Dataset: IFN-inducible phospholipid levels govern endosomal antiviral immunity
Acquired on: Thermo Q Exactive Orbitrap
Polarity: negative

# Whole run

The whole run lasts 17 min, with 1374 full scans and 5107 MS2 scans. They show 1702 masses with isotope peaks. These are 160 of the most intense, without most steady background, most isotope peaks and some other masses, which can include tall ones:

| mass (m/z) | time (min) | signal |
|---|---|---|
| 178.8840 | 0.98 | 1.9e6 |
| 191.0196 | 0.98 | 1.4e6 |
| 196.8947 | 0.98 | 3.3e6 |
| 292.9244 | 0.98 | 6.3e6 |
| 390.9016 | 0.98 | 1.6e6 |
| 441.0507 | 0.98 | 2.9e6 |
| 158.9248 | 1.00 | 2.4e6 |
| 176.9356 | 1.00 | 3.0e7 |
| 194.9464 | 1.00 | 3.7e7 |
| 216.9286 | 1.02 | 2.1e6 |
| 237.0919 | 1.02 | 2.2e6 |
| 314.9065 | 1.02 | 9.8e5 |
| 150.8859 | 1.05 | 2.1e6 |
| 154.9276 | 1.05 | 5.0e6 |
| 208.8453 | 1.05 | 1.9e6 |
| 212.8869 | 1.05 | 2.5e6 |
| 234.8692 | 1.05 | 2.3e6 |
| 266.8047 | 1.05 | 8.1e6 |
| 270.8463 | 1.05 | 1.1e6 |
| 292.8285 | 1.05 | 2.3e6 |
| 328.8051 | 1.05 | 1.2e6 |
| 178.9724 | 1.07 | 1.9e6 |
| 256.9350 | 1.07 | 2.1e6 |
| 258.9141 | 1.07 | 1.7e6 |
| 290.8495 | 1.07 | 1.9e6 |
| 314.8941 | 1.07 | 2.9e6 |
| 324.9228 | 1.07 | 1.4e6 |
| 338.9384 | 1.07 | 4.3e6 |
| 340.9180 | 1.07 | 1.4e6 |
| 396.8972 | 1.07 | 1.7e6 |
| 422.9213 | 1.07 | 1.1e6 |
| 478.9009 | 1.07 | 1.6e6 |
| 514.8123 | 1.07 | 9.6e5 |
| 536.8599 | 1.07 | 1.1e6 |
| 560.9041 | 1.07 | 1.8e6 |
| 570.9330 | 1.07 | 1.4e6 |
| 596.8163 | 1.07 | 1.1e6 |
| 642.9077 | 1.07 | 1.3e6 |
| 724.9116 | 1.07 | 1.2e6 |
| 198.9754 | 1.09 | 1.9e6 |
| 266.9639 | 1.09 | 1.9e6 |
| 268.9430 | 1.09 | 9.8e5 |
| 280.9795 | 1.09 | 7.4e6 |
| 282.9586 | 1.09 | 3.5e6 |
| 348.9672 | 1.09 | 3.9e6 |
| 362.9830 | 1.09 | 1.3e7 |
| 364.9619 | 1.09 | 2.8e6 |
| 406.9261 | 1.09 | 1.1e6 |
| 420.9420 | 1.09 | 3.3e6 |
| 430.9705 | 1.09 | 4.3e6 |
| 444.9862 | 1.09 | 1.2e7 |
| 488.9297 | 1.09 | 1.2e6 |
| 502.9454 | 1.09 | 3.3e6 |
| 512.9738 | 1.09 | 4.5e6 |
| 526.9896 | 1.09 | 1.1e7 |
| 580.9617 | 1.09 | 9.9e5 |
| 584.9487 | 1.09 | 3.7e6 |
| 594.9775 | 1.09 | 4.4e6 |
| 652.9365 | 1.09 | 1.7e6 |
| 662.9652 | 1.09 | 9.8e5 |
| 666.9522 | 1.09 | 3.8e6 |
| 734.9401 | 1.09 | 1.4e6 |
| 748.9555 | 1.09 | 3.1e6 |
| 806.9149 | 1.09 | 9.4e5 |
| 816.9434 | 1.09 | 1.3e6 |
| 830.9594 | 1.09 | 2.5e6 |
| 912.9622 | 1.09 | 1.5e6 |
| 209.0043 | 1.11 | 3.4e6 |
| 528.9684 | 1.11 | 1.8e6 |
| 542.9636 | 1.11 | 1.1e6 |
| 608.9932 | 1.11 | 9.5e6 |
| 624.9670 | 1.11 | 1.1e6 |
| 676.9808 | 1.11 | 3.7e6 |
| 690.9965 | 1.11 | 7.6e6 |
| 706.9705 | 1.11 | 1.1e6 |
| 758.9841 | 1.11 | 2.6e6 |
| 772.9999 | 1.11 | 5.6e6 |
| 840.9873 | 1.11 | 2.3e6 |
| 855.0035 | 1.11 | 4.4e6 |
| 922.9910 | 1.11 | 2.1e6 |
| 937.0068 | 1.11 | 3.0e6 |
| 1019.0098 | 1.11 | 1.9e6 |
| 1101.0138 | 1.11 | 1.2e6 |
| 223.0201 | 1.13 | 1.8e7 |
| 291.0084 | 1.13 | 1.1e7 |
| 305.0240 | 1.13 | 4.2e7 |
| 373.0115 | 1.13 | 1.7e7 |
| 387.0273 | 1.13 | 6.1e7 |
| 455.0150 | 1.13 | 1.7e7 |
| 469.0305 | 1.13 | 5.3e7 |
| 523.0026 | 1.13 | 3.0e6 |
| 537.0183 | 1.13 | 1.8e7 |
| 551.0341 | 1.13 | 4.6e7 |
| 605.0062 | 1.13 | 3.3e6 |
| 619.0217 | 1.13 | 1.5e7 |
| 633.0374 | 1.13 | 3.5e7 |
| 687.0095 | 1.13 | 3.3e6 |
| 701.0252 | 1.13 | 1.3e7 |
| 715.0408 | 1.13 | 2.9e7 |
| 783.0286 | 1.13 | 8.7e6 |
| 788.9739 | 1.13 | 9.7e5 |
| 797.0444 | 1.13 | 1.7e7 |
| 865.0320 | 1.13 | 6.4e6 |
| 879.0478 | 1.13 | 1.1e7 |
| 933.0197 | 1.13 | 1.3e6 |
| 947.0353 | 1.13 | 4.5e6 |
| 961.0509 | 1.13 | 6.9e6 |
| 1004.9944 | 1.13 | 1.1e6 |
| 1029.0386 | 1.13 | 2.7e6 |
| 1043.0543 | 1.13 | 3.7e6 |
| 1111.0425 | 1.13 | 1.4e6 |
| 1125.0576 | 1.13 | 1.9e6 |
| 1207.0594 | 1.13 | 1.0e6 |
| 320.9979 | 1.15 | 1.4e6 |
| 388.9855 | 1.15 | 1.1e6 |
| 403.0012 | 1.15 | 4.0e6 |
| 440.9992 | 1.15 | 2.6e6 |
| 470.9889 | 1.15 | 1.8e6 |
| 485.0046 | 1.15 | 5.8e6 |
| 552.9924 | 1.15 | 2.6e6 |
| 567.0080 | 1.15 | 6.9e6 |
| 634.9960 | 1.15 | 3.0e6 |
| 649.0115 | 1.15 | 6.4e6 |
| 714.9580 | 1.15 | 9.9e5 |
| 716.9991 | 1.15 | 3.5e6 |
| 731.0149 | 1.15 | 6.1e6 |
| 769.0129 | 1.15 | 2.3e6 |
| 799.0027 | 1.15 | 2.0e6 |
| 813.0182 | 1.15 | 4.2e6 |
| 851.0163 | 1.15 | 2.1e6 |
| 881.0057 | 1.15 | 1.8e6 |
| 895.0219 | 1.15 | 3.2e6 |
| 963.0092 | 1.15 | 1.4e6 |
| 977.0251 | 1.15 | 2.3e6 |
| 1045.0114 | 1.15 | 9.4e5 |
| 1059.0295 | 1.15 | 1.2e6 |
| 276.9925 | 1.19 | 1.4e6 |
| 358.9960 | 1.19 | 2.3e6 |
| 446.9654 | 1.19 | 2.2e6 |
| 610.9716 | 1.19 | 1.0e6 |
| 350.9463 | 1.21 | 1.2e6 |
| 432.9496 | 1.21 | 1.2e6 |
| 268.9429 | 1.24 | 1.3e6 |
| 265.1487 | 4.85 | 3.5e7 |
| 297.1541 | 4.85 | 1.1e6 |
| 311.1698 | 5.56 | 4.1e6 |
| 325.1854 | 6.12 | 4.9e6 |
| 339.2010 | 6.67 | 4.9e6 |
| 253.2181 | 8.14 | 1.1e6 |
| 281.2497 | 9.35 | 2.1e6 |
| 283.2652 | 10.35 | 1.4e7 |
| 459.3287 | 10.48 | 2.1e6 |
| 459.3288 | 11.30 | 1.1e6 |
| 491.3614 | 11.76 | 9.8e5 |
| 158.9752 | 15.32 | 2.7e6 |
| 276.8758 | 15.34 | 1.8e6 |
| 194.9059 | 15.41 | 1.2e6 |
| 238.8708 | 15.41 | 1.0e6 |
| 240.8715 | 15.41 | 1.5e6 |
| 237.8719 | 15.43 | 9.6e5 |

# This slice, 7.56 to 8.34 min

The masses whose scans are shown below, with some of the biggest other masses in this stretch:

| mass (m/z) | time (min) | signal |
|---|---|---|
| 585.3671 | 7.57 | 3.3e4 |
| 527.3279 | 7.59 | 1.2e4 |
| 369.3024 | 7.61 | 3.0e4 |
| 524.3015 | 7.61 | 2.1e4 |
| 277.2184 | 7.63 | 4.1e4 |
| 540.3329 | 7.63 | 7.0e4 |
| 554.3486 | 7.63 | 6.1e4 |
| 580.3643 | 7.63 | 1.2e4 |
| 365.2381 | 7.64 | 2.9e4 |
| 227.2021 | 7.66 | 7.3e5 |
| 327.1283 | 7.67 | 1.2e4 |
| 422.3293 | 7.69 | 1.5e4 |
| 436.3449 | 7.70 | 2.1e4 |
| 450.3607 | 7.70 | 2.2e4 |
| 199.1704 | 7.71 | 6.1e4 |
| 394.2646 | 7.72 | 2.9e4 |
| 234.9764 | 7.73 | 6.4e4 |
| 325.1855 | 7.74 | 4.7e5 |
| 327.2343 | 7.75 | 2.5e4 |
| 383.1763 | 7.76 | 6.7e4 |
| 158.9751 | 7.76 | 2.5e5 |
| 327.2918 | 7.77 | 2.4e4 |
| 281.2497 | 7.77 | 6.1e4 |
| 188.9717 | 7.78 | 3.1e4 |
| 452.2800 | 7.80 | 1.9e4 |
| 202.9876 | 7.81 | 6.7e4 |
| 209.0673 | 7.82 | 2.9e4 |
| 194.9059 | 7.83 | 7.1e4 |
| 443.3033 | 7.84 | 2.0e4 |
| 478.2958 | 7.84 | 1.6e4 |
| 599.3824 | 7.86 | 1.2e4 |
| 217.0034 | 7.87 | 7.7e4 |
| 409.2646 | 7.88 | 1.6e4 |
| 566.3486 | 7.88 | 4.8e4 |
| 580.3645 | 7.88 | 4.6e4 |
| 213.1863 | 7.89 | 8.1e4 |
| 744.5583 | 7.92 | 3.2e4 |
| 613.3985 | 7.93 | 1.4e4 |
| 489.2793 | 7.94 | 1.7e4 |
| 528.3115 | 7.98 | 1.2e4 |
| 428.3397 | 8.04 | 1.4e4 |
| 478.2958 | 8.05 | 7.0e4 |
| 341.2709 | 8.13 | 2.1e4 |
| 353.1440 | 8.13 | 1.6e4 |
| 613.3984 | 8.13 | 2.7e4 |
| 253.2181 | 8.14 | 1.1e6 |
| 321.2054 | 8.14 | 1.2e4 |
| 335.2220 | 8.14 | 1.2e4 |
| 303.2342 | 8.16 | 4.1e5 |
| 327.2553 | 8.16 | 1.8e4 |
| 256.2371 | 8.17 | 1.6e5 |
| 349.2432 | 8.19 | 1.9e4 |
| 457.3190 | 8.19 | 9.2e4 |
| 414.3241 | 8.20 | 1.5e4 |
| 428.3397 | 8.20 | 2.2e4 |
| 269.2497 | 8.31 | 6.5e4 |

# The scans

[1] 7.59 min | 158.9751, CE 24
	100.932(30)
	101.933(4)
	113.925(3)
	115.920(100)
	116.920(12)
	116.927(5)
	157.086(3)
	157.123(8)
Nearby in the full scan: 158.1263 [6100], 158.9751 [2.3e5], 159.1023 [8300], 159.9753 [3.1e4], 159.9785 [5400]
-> Reads as inorganic or metal-containing ion. Estimated probability 0.80.

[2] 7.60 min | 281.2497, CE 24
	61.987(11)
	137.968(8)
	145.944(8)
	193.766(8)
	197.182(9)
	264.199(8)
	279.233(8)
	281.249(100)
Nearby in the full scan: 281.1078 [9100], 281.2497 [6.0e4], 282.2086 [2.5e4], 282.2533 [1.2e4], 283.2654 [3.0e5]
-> Ion formula probably C18H33O2-. A better scan would help confirm this.

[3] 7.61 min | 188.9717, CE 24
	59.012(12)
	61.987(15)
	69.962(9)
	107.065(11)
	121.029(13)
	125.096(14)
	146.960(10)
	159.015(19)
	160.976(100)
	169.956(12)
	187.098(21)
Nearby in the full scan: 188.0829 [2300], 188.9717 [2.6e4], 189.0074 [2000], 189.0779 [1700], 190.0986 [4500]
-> Neutral losses: CO to 160.976, C2H2O to 146.960. Formula: undetermined. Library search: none.

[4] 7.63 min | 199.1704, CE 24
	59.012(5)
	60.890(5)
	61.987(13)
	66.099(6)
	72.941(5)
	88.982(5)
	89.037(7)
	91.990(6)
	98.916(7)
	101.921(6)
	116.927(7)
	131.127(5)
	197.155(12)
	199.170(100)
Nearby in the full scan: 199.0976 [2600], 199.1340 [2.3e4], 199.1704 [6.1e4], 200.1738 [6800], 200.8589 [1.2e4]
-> Ion formula probably C12H23O2-. A better scan would help confirm this.

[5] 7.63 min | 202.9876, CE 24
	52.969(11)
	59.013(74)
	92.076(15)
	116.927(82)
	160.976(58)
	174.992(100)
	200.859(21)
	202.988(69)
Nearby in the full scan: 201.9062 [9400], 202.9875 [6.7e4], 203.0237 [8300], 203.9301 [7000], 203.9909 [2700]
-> Neutral losses: CO to 174.992, C2H2O to 160.976. Formula: undetermined. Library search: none.

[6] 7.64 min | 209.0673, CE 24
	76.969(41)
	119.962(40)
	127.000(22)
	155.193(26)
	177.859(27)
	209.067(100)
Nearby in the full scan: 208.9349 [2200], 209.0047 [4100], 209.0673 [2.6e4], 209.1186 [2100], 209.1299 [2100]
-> Reads as inorganic or metal-containing ion. A better scan would help confirm this. Estimated probability 0.78.

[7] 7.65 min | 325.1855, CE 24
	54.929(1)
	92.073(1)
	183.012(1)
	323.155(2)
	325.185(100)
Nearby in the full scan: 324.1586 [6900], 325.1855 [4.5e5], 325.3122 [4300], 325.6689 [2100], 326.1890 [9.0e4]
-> Ion formula probably C18H29O3S-. A better scan would help confirm this.

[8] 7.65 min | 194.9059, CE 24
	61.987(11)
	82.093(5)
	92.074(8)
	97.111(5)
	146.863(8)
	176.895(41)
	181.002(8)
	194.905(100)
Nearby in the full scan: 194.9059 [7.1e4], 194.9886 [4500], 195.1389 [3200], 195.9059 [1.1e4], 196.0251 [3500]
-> Reads as inorganic or metal-containing ion. Estimated probability 0.80.

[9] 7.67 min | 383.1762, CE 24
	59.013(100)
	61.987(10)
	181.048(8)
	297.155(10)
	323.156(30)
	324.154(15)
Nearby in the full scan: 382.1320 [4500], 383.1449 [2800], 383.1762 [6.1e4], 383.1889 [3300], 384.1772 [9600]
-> Neutral losses: C2H4O2 to 323.156. Tentative formulas, best first: C17H27N4O4S- 0.13. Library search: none.

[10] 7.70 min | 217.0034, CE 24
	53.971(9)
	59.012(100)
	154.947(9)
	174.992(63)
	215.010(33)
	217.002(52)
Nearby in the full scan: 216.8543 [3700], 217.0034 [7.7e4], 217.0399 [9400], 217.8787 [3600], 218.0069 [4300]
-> Neutral losses: C2H2O to 174.992. Formula: undetermined. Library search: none.

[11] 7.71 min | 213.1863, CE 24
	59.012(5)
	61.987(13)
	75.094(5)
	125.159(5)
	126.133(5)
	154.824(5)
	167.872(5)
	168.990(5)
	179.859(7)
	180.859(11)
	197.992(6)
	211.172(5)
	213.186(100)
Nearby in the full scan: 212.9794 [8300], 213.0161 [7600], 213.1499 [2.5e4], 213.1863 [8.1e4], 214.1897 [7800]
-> Ion formula probably C13H25O2-. A better scan would help confirm this.

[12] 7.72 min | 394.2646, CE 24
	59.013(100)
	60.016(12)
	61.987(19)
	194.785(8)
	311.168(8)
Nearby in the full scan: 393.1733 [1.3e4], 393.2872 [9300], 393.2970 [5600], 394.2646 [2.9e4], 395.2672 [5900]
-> Tentative formulas, best first: C19H40NO5S- 0.21. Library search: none.

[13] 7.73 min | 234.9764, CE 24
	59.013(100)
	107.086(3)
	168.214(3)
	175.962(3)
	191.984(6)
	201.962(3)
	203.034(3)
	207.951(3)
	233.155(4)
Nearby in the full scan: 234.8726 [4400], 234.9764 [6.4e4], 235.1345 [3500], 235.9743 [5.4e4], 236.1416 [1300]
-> Tentative formulas, best first: C6H4ClN2O6- 0.37. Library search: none.

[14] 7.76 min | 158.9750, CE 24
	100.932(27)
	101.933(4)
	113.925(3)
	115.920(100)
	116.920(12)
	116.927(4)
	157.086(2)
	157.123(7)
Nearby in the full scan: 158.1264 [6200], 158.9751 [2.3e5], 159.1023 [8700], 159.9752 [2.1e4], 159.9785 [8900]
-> Reads as inorganic or metal-containing ion. Estimated probability 0.80.

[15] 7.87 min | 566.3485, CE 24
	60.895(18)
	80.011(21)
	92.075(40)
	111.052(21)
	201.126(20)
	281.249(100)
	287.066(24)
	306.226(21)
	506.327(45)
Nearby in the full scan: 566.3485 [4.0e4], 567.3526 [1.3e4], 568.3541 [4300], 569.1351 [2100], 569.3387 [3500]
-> Lipid: LPC 18:1 (C26H52NO7P, [M+HCOO]-). Double-bond position and branching are not determined.
Peak formulas, by exact mass:
281.249 C18H33O2-
306.226 C22H28N-
506.327 C25H49NO7P- (loss of C2H4O2)

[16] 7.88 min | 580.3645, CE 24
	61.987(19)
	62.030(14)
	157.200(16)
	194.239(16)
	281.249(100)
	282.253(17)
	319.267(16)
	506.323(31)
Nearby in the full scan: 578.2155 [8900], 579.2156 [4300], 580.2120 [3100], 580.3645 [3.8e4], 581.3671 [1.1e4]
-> The ion is C28H55NO9P-. Estimated probability 0.93. Class: Glycerophospholipids.
Peak formulas, by exact mass:
281.249 C18H33O2-
319.267 C21H35O2-
506.323 C25H49NO7P- (loss of C3H6O2)

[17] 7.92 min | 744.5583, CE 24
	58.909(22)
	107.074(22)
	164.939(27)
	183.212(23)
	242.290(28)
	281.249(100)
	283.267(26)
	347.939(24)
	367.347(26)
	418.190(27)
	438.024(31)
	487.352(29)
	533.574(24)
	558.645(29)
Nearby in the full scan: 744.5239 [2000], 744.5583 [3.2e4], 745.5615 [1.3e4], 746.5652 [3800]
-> C41H79NO8P-; most likely C41H80NO8P as [M-H]-. No structure assigned.

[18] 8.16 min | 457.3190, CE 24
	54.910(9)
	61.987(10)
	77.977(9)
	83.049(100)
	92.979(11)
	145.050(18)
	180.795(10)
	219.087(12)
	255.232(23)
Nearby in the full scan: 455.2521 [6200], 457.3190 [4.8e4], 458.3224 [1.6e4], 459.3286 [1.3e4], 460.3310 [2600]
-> The ion is C25H45O7-. Estimated probability 1.00. Class: Glycerolipids.
Peak formulas, by exact mass:
83.049 C5H7O-
145.050 C6H9O4-
219.087 C9H15O6-
255.232 C16H31O2-

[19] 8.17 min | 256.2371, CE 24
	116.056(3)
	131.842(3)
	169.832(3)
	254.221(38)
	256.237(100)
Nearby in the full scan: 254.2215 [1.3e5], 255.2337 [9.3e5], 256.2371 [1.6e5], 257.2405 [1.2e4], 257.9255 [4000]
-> Ion formula probably C16H31O2-. The selected precursor is its M+1 isotope peak.

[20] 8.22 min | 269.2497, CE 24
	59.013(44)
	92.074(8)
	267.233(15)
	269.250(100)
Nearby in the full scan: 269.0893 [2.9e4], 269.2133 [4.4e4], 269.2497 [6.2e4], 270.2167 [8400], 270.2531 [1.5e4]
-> C17H33O2-; most likely C17H34O2 as [M-H]-. No structure assigned. Estimated probability 0.97.
Peak formulas, by exact mass:
59.013 C2H3O2-
269.250 C17H33O2- (precursor)

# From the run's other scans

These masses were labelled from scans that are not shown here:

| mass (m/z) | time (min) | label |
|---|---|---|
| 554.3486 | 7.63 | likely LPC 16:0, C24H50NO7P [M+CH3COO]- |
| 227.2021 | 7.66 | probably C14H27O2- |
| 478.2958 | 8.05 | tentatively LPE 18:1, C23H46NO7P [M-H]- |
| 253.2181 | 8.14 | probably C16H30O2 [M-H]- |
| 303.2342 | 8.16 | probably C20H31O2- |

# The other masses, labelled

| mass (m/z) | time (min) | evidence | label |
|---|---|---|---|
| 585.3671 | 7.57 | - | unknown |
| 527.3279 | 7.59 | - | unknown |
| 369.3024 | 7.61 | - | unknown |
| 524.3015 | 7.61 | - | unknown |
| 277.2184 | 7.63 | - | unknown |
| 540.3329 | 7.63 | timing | probably [M+HCOO]- of the molecule that gives 554.3486 (likely LPC 16:0) |
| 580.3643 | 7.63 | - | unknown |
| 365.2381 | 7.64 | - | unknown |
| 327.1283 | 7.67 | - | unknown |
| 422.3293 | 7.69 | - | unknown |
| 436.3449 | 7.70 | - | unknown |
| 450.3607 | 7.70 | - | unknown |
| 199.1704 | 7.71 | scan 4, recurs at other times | tentatively C12H23O2- (perhaps background, or a peak's tail) |
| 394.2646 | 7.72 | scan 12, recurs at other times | unknown (perhaps background, or a peak's tail) |
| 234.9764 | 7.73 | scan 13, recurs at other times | unknown (perhaps background, or a peak's tail) |
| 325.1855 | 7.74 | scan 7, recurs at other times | tentatively C18H29O3S- (perhaps background, or a peak's tail) |
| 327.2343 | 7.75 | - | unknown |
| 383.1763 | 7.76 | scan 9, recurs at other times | unknown (perhaps background, or a peak's tail) |
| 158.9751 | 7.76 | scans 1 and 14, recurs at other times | probably an inorganic or metal-containing ion (perhaps background, or a peak's tail) |
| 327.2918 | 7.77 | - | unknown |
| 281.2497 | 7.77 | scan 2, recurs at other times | tentatively C18H33O2- (perhaps background, or a peak's tail) |
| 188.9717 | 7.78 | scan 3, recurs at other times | unknown (perhaps background, or a peak's tail) |
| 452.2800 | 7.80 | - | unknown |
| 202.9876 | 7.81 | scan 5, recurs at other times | unknown (perhaps background, or a peak's tail) |
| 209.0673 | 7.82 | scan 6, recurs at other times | probably an inorganic or metal-containing ion (perhaps background, or a peak's tail) |
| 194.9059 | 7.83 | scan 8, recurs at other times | probably an inorganic or metal-containing ion (perhaps background, or a peak's tail) |
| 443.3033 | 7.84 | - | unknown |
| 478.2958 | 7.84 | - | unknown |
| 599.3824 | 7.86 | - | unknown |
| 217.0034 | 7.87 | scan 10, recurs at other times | unknown (perhaps background, or a peak's tail) |
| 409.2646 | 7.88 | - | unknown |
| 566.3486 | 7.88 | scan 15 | LPC 18:1, C26H52NO7P [M+HCOO]- |
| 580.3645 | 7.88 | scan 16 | C28H55NO9P- |
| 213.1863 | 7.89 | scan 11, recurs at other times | tentatively C13H25O2- (perhaps background, or a peak's tail) |
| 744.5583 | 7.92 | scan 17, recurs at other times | probably C41H80NO8P [M-H]- (perhaps background, or a peak's tail) |
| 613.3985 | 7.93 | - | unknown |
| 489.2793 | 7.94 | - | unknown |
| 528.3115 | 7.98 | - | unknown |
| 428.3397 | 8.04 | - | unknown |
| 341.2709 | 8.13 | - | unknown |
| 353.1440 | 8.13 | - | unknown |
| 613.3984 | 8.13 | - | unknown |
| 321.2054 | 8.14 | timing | probably [M-H+HCOONa]- of the molecule that gives 253.2181 (C16H30O2) |
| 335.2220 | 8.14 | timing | probably [M-H+CH3COONa]- of the molecule that gives 253.2181 (C16H30O2) |
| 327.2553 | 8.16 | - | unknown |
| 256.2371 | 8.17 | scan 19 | perhaps an isotope peak of C16H31O2- |
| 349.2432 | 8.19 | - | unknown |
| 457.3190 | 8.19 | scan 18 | C25H45O7- |
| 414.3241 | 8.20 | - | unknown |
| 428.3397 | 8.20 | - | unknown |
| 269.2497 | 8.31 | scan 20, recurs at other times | probably C17H34O2 [M-H]- (perhaps background, or a peak's tail) |

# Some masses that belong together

- At 7.63 min, 2 masses probably come from one molecule, likely LPC 16:0 (C24H50NO7P): 554.3486 [M+CH3COO]- and 540.3329 [M+HCOO]-.
- At 8.14 min, 3 masses probably come from one molecule, C16H30O2: 253.2181 [M-H]-, 321.2054 [M-H+HCOONa]- and 335.2220 [M-H+CH3COONa]-.